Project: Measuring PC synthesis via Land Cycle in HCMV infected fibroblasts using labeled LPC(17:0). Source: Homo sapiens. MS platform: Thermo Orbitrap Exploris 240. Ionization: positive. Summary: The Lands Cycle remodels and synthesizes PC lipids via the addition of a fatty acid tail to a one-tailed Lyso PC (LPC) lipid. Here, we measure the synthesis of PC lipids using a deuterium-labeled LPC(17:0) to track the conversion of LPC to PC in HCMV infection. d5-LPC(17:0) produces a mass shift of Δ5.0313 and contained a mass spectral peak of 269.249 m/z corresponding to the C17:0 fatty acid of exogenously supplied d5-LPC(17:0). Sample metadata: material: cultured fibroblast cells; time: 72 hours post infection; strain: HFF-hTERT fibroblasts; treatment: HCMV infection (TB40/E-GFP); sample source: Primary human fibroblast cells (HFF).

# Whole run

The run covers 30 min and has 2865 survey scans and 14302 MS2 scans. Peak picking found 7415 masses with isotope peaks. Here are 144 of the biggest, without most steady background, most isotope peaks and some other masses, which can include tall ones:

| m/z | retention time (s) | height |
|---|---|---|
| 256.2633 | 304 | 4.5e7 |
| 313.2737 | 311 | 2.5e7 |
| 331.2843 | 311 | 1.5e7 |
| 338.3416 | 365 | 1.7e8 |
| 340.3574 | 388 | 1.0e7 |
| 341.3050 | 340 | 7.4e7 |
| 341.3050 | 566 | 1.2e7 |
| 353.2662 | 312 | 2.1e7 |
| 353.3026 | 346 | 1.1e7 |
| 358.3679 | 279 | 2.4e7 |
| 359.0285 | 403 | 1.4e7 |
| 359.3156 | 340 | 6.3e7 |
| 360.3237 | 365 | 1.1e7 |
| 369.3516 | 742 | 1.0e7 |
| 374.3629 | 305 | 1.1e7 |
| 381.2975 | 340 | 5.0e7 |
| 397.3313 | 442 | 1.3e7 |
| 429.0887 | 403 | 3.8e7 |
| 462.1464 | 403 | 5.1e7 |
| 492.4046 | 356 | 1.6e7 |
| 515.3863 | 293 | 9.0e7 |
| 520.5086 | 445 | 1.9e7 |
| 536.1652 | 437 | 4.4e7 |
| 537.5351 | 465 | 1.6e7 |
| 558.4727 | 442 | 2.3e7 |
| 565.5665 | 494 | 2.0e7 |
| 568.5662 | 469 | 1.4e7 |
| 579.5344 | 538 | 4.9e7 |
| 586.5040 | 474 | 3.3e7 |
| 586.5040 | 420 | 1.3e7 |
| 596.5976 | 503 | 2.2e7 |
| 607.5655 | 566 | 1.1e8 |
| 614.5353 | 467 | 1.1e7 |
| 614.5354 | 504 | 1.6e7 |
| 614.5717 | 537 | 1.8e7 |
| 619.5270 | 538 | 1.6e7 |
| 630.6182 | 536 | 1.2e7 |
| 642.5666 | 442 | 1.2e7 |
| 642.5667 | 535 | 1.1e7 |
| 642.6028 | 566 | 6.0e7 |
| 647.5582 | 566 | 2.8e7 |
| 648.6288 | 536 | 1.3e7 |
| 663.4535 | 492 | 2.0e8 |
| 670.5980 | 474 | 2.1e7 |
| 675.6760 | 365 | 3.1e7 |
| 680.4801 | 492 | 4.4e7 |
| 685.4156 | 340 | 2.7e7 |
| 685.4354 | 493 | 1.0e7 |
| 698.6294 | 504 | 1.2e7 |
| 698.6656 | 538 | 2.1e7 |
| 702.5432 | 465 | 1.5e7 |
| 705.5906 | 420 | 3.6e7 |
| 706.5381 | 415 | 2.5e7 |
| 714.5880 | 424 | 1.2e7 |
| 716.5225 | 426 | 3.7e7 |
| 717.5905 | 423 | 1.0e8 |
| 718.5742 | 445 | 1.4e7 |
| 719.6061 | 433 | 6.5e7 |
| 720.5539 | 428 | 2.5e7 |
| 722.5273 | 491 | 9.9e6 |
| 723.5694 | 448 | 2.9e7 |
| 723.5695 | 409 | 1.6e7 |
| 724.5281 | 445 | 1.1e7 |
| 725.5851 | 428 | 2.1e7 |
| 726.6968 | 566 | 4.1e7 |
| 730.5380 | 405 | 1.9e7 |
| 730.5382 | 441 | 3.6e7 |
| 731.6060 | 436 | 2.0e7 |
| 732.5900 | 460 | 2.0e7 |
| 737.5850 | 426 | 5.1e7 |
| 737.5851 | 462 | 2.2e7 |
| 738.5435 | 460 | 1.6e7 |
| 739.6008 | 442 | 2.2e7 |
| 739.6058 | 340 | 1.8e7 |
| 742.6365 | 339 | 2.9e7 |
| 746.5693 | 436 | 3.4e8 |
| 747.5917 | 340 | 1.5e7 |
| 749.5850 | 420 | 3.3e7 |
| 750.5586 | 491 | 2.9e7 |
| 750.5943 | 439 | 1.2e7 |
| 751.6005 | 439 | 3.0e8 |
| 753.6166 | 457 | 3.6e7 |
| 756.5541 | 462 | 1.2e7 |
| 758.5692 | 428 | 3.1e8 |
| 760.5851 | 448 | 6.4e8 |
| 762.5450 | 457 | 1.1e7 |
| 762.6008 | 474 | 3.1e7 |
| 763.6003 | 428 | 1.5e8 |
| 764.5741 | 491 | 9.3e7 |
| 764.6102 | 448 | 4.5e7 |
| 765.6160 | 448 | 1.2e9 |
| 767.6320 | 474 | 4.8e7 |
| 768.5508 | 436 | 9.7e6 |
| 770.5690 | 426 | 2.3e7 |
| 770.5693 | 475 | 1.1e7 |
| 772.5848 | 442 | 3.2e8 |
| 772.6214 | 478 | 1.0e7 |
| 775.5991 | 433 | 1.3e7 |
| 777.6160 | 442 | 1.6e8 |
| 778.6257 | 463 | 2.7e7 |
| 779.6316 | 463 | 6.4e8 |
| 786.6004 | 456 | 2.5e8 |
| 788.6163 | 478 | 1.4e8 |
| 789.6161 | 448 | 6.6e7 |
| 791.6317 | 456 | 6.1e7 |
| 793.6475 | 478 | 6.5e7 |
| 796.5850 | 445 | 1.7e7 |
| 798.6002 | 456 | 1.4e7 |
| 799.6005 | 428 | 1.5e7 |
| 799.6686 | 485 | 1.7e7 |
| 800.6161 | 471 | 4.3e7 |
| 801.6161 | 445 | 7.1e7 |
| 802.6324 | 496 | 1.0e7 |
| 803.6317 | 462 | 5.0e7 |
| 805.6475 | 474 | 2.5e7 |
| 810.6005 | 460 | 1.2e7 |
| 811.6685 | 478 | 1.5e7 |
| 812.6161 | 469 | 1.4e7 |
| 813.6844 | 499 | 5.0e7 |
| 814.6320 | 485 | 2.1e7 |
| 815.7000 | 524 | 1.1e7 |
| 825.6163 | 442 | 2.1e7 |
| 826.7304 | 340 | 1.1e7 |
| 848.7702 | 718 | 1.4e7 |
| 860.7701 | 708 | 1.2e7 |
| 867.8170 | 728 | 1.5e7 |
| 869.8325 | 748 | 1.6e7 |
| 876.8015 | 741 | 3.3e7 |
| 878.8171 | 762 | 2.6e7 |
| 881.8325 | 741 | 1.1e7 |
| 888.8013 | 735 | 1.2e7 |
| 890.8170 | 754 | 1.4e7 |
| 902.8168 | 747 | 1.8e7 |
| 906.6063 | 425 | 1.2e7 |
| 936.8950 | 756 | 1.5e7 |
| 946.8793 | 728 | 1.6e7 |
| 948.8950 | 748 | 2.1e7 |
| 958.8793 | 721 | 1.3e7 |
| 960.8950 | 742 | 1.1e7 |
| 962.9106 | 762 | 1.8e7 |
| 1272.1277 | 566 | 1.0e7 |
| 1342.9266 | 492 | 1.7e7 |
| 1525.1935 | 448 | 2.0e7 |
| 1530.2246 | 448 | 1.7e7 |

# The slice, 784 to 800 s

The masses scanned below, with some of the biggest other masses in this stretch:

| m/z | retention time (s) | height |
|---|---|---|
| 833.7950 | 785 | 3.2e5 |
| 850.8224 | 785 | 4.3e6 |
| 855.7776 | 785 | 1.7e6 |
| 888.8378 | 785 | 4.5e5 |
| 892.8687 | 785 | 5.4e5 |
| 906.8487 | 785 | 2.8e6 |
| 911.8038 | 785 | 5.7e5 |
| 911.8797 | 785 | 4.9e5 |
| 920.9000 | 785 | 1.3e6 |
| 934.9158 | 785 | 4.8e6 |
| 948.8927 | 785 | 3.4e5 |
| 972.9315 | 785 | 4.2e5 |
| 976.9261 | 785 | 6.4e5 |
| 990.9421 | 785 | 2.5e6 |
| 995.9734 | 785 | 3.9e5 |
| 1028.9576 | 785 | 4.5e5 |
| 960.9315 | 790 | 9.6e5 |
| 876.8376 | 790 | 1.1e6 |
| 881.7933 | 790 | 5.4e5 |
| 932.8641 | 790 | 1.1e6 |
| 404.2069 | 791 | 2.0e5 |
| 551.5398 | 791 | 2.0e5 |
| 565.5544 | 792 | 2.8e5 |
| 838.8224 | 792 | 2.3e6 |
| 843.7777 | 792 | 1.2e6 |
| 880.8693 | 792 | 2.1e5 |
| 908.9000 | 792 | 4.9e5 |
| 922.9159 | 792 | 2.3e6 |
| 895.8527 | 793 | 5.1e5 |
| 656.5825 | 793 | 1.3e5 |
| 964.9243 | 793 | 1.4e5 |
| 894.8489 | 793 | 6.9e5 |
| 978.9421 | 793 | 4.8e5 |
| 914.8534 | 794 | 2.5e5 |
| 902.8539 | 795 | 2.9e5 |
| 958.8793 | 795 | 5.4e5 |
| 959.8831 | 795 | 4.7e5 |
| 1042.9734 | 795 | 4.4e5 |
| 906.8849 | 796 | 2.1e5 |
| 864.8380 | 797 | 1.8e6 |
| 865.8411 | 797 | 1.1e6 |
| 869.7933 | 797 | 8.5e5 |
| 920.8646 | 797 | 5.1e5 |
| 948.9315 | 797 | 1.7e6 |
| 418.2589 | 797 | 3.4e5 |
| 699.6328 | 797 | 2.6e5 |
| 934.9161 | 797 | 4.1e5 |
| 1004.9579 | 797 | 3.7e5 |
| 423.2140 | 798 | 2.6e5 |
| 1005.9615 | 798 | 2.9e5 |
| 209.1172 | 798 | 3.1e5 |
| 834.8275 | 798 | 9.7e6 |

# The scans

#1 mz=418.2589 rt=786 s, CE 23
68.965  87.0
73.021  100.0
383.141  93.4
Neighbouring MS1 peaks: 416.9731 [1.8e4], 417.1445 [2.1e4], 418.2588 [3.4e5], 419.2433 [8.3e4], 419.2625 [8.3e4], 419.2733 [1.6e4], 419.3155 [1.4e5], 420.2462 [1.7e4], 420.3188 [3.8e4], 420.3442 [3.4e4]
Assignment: Tentative composition C24H36NO5+. A better scan would help confirm this. Much of the strong signal is not assigned to this ion.

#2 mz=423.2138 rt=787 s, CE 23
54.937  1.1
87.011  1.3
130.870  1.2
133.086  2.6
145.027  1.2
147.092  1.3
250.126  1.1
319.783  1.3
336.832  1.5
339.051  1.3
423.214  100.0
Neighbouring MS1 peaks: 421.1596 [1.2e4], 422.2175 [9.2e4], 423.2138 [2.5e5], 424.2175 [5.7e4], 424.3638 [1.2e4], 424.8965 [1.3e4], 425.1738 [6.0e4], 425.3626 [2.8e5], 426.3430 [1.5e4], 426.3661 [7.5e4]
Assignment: Tentative composition C24H32NaO5+. Another ion of the same compound would help confirm this.

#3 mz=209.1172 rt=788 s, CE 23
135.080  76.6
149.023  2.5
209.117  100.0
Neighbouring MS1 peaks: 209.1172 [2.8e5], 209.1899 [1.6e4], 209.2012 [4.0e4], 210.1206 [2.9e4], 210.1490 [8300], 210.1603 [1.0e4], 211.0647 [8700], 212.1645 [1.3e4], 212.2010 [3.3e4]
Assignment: Likely formula C12H16O3 ([M+H]+, ion C12H17O3+).
Assigned peaks: m/z 209.117 precursor | m/z 135.080 C9H11O+

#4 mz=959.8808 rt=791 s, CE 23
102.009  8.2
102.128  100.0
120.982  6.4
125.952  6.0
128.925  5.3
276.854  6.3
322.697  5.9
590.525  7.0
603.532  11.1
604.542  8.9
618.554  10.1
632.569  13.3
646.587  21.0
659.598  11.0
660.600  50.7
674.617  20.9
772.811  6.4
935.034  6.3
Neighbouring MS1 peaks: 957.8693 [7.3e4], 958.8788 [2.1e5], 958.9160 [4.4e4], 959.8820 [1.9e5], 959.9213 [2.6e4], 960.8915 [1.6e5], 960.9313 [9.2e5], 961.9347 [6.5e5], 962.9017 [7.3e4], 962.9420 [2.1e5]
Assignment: Tentative composition C61H116NO6+. What was isolated is the M+1 isotope of that ion.

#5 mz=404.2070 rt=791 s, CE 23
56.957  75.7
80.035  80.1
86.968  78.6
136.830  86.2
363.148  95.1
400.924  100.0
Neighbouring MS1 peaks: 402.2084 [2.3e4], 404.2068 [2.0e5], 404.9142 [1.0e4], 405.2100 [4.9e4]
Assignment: Tentative composition C22H30NO6+. Another ion of the same compound would help confirm this. Much of the strong signal is not assigned to this ion.

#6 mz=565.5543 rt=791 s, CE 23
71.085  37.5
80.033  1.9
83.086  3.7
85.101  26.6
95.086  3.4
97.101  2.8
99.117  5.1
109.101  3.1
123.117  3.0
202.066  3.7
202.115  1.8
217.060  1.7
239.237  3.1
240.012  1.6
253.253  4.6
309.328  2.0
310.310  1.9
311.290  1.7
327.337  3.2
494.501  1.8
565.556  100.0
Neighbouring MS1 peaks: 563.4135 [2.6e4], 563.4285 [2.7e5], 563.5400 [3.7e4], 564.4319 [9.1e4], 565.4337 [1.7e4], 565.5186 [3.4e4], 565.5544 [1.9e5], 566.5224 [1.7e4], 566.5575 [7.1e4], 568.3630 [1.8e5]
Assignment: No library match. Formula candidates: C37H73O3+ 0.27.

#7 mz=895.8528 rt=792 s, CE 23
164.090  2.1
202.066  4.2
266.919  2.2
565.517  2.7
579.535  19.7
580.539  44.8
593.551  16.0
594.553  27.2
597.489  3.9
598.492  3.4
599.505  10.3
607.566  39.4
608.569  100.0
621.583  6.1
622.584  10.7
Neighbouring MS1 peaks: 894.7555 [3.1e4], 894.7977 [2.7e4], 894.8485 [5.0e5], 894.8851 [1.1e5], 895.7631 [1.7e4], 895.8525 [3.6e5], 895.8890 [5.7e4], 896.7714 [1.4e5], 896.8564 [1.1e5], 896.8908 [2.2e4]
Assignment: Ion formula C56H112NO6+; adduct and structure open. What was isolated is the M+1 isotope of that ion.

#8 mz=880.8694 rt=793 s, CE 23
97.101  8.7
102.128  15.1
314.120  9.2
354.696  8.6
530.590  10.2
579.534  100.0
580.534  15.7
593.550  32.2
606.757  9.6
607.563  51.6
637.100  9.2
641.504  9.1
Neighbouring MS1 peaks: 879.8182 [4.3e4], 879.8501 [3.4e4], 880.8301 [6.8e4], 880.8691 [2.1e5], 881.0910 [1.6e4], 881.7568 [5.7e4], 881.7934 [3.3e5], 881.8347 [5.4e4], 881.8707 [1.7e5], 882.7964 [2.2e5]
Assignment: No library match. No formula scored well.

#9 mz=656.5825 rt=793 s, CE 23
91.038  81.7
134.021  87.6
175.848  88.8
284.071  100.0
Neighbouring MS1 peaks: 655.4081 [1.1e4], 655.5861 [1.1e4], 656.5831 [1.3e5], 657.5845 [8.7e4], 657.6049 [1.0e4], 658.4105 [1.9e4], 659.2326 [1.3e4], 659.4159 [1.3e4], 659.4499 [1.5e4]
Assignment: Tentative composition C39H78NO6+. A better scan would help confirm this.

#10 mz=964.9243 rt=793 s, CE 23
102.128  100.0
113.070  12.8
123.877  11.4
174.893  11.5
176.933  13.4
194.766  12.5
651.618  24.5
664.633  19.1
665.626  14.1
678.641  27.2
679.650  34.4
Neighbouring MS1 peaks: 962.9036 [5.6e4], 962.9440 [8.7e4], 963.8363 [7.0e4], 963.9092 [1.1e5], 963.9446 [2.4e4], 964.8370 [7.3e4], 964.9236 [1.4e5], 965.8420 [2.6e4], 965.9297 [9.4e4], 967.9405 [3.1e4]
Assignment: Tentative composition C61H122NO6+. A better scan would help confirm this.

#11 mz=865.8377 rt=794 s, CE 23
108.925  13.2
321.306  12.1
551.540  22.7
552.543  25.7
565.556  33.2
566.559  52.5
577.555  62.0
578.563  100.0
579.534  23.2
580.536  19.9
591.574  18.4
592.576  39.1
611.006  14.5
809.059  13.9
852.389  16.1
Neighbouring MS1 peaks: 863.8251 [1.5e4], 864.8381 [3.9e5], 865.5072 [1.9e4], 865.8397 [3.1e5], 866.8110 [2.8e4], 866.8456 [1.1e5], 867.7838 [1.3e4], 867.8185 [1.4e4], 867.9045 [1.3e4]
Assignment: Tentative composition C55H110NO5+.

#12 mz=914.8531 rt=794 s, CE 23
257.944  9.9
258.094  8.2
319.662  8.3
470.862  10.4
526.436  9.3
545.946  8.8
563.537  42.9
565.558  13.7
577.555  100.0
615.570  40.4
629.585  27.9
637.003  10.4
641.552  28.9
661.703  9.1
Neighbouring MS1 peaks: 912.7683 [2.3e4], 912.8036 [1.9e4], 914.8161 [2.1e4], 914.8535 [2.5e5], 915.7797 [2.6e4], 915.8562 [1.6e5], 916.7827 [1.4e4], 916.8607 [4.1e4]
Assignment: Tentative composition C59H112NO5+. Another ion of the same compound would help confirm this.
Assigned peaks: m/z 629.585 C42H77O3+ | m/z 615.570 C41H75O3+ | m/z 577.555 C38H73O3+ | m/z 565.558 C40H71N+•

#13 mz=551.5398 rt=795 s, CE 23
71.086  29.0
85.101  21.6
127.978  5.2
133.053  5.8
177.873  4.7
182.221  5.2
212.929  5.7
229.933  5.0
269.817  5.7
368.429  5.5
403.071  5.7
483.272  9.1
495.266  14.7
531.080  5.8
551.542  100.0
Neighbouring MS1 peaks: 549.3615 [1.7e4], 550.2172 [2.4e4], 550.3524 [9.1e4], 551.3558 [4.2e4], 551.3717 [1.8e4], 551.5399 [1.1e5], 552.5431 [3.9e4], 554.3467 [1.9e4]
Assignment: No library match. No formula scored well.

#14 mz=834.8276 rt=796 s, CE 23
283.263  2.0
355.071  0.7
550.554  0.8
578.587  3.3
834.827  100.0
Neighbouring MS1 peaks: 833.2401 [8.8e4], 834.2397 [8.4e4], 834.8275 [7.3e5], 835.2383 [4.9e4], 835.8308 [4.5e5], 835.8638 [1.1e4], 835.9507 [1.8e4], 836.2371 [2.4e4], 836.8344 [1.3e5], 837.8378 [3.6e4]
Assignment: Ion formula C54H108NO4+; adduct and structure open.
Candidates for C54H107NO4 [M+H]+, with the chance of each: CCCCCCCCC(CCCCCC)C(=O)OCCCCCCCCCC(CCCCCCCCCOC(=O)C(CCCCCC)CCCCCCCC)CN(C)C 0.28 | CCCCCCCCCCCCCCCCCC(=O)NC(COC(=O)CCCCCCCCCCCCCCCCC)C(O)CCCCCCCCCCCCCCC 0.10 | CCCCCC(CCCCC)CCCCCCCCCCCC(CCCCCCCCCC(=O)OCCC(CCCCC)CCCCC)OC(=O)CCCN(C)C(C)C 0.04 | other 0.58
Assigned peaks: m/z 834.827 precursor | m/z 578.587 C38H76NO2+ | m/z 550.554 C36H72NO2+ | m/z 283.263 C18H35O2+

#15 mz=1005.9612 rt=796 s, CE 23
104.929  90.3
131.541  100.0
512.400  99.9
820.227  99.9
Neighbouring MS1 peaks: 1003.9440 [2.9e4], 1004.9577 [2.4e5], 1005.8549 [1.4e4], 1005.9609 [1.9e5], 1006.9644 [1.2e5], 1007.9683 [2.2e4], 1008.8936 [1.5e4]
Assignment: Tentative composition C64H126NO6+. What was isolated is the M+1 isotope of that ion.

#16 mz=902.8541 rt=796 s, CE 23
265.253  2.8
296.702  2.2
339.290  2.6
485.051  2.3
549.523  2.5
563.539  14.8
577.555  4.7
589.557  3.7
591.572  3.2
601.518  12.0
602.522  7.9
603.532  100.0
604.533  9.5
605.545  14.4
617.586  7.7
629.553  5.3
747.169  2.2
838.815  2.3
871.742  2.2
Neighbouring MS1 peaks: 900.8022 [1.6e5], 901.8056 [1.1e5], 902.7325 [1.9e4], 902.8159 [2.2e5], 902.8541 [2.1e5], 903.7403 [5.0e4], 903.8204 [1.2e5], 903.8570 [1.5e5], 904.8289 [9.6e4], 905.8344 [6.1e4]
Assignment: Tentative composition C58H112NO5+. The spectrum may be mixed.

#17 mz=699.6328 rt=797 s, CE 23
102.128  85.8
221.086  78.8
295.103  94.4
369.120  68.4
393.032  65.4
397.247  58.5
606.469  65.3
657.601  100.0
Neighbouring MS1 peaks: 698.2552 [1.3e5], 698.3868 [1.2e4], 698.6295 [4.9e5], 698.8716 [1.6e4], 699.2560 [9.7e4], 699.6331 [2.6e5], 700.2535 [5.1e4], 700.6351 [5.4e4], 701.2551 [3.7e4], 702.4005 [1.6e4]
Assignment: Ion formula C42H84NO6+; adduct and structure open. What was isolated is the M+1 isotope of that ion.

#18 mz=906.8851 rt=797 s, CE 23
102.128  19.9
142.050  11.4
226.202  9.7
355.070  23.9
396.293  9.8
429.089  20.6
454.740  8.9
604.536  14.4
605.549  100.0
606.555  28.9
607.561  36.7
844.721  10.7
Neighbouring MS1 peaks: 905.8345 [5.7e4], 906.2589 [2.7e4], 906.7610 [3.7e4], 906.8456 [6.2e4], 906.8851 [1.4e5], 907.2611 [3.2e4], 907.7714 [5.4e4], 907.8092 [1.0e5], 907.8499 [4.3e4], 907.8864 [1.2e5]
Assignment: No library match. No formula scored well. The spectrum may be mixed.

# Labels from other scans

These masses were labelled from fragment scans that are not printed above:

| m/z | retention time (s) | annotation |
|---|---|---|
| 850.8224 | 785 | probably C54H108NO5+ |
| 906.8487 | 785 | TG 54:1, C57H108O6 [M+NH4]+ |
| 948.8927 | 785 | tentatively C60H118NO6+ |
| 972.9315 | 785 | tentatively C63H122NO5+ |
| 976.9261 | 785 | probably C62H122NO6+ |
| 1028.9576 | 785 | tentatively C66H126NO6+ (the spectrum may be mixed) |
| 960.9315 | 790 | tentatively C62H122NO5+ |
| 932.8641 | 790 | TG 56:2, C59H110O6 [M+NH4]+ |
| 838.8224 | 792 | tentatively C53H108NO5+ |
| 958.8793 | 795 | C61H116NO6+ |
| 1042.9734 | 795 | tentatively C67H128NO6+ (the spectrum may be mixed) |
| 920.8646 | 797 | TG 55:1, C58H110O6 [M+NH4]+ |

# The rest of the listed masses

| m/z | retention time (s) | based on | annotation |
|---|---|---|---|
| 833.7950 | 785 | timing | probably [M+H]+ of the molecule that gives 850.8224 (C54H104O5) |
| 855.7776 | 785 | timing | probably [M+Na]+ of the molecule that gives 850.8224 (C54H104O5) |
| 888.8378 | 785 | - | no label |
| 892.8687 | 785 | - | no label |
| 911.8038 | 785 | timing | probably [M+Na]+ of the molecule that gives 906.8487 (TG 54:1) |
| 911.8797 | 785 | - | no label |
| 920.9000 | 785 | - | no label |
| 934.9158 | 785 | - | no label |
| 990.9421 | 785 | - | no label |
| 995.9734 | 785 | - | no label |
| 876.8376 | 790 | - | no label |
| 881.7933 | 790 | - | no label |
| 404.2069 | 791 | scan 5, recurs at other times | tentatively C22H30NO6+ (the spectrum may be mixed) (perhaps background, or a peak's tail) |
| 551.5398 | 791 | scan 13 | no label |
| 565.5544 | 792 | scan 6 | no label |
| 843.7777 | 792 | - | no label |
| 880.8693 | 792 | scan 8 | no label |
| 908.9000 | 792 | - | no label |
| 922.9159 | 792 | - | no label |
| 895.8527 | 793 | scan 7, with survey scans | probably an isotope peak of 894.8489 |
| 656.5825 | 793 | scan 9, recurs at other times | tentatively C39H78NO6+ (perhaps background, or a peak's tail) |
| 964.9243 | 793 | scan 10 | tentatively C61H122NO6+ |
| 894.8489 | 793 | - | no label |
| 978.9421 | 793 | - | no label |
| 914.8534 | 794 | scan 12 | tentatively C59H112NO5+ |
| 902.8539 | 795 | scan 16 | tentatively C58H112NO5+ (the spectrum may be mixed) |
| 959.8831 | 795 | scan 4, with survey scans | probably an isotope peak of 958.8793 |
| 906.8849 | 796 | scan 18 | no label |
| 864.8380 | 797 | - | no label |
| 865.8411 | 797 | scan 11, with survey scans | probably an isotope peak of 864.8380 |
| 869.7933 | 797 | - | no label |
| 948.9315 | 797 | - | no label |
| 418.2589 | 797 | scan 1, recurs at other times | tentatively C24H36NO5+ (the spectrum may be mixed) (perhaps background, or a peak's tail) |
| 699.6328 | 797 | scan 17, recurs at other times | perhaps an isotope peak of C42H84NO6+ (perhaps background, or a peak's tail) |
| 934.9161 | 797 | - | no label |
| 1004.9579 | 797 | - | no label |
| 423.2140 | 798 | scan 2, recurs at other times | tentatively C24H32NaO5+ (perhaps background, or a peak's tail) |
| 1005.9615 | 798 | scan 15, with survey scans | probably an isotope peak of 1004.9579 |
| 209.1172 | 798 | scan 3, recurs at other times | probably C12H16O3 [M+H]+ (perhaps background, or a peak's tail) |
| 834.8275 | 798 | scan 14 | C54H108NO4+ |

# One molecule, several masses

- At 785 s, 2 masses probably come from one molecule, TG 54:1 (C57H108O6): 906.8487 [M+NH4]+ and 911.8038 [M+Na]+.
- At 785 s, 3 masses probably come from one molecule, C54H104O5: 850.8224 [M+NH4]+, 833.7950 [M+H]+ and 855.7776 [M+Na]+.